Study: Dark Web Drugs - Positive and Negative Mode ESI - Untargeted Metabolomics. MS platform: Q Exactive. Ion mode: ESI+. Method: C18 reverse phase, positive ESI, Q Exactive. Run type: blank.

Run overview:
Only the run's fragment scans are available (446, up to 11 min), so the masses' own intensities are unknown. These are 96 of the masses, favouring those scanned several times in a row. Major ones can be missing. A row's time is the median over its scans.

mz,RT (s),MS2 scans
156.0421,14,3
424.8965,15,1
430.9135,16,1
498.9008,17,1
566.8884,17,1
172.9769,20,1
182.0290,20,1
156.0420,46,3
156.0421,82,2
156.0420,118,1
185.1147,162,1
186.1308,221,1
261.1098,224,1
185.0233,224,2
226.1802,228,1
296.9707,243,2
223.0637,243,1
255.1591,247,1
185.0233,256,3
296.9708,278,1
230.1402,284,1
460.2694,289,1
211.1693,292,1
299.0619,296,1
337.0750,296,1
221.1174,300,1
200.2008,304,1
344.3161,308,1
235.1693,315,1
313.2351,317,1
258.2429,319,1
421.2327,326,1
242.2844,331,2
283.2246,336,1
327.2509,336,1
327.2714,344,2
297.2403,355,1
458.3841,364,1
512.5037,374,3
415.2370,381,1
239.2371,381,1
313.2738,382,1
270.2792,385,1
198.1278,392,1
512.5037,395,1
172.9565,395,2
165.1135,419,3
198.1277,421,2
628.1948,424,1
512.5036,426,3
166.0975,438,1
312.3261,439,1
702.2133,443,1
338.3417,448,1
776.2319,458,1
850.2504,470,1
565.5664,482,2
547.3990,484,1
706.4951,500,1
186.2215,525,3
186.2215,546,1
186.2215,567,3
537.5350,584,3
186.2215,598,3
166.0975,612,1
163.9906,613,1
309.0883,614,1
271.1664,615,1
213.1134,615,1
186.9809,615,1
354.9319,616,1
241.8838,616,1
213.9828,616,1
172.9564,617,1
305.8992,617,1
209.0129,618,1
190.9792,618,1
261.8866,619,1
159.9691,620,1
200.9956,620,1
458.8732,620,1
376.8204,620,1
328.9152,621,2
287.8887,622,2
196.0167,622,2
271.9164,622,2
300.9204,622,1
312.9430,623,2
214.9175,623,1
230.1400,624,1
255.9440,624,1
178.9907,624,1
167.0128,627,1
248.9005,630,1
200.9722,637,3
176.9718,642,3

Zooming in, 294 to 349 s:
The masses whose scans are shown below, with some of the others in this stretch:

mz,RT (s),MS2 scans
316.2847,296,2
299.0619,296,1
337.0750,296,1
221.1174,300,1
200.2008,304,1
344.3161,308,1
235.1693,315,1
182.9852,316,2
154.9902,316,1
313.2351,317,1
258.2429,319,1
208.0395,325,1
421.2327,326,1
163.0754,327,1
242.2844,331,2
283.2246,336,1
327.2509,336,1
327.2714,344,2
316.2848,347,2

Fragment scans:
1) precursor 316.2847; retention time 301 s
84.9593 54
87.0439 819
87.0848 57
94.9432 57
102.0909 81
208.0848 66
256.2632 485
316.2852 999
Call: Losses from the precursor: C2H4O2 to 256.2632. Fragments: 256.2632 C16H34NO+, 102.0909 C5H12NO+, 87.0439 C4H7O2+. Likely formula C18H37NO3 ([M+H]+, ion C18H38NO3+). Estimated probability 0.79.
Candidates for C18H37NO3 [M+H]+, with the chance of each: 2-[dodecyl(2-hydroxyethyl)amino]ethyl acetate, CCCCCCCCCCCCN(CCO)CCOC(C)=O, p=0.50; something else, p=0.50

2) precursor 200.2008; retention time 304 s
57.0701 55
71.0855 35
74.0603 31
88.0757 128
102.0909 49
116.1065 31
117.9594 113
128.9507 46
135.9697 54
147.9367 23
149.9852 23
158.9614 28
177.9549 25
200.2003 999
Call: Peaks explained: 102.0909 C5H12NO+, 88.0757 C4H10NO+, 57.0701 C4H9+. [M+H]+ of C12H25NO; probably Dodecanamide, CCCCCCCCCCCC(N)=O or a near isomer. Estimated probability 0.79. Class: Fatty Acyls.

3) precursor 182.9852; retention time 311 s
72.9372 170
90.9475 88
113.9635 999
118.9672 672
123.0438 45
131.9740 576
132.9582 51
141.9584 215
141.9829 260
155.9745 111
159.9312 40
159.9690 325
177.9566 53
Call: Reads as inorganic or metal-containing ion. Estimated probability 0.80.

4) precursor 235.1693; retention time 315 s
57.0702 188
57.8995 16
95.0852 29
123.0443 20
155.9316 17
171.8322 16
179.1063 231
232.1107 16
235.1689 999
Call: Losses from the precursor: C4H8 to 179.1063. Assigned product ions: 179.1063 C11H15O2+, 123.0443 C7H7O2+, 95.0852 C7H11+, 57.0702 C4H9+. [M+H]+ of C15H22O2, probably 3,5-Ditert-butyl-4-hydroxybenzaldehyde, CC(C)(C)c1cc(C=O)cc(C(C)(C)C)c1O. Estimated probability 0.87.
Candidates for C15H22O2 [M+H]+, with the chance of each: 3,5-Ditert-butyl-4-hydroxybenzaldehyde, CC(C)(C)c1cc(C=O)cc(C(C)(C)C)c1O, p=0.87; 3,5-Di-tert-butylsalicylaldehyde, CC(C)(C)c1cc(C=O)c(O)c(C(C)(C)C)c1, p=0.06; something else, p=0.07

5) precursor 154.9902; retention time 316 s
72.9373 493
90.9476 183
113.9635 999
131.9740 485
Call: Reads as inorganic or metal-containing ion. Estimated probability 0.80.

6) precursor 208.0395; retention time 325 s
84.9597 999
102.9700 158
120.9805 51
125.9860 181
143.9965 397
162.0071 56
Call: Likely calcium adduct ion: CaC7H10N3O2+. Estimated probability 0.80.

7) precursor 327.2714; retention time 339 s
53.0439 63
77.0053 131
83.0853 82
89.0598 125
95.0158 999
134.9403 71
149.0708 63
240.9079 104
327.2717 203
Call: No annotation.

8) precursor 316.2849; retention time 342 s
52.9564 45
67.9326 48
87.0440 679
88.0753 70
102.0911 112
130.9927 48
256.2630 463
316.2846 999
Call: Losses from the precursor: C2H4O2 to 256.2630. Fragment formulas: 256.2630 C16H34NO+, 102.0911 C5H12NO+, 88.0753 C4H10NO+, 87.0440 C4H7O2+. Likely formula C18H37NO3 ([M+H]+, ion C18H38NO3+). Estimated probability 0.80.
Candidates for C18H37NO3 [M+H]+, with the chance of each: 2-[dodecyl(2-hydroxyethyl)amino]ethyl acetate, CCCCCCCCCCCCN(CCO)CCOC(C)=O, p=0.51; something else, p=0.49

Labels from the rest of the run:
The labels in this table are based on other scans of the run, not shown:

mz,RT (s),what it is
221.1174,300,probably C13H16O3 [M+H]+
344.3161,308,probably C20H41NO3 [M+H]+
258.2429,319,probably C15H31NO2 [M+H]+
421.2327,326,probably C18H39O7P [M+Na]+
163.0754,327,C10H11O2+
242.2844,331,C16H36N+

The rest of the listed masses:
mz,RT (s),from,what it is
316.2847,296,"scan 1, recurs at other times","probably C18H37NO3 [M+H]+ (perhaps background, or a peak's tail)"
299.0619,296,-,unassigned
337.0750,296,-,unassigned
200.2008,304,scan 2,"likely Dodecanamide or an isomer, C12H25NO [M+H]+, usually a lab contaminant"
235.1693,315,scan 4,"likely 3,5-Ditert-butyl-4-hydroxybenzaldehyde, C15H22O2 [M+H]+, usually a lab contaminant"
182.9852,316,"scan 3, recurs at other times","probably an inorganic or metal-containing ion (perhaps background, or a peak's tail)"
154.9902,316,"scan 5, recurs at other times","probably an inorganic or metal-containing ion (perhaps background, or a peak's tail)"
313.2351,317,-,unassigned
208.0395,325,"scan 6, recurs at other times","probably a calcium adduct ion (perhaps background, or a peak's tail)"
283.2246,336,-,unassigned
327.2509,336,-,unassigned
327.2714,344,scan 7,unassigned
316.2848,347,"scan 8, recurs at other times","probably C18H37NO3 [M+H]+ (perhaps background, or a peak's tail)"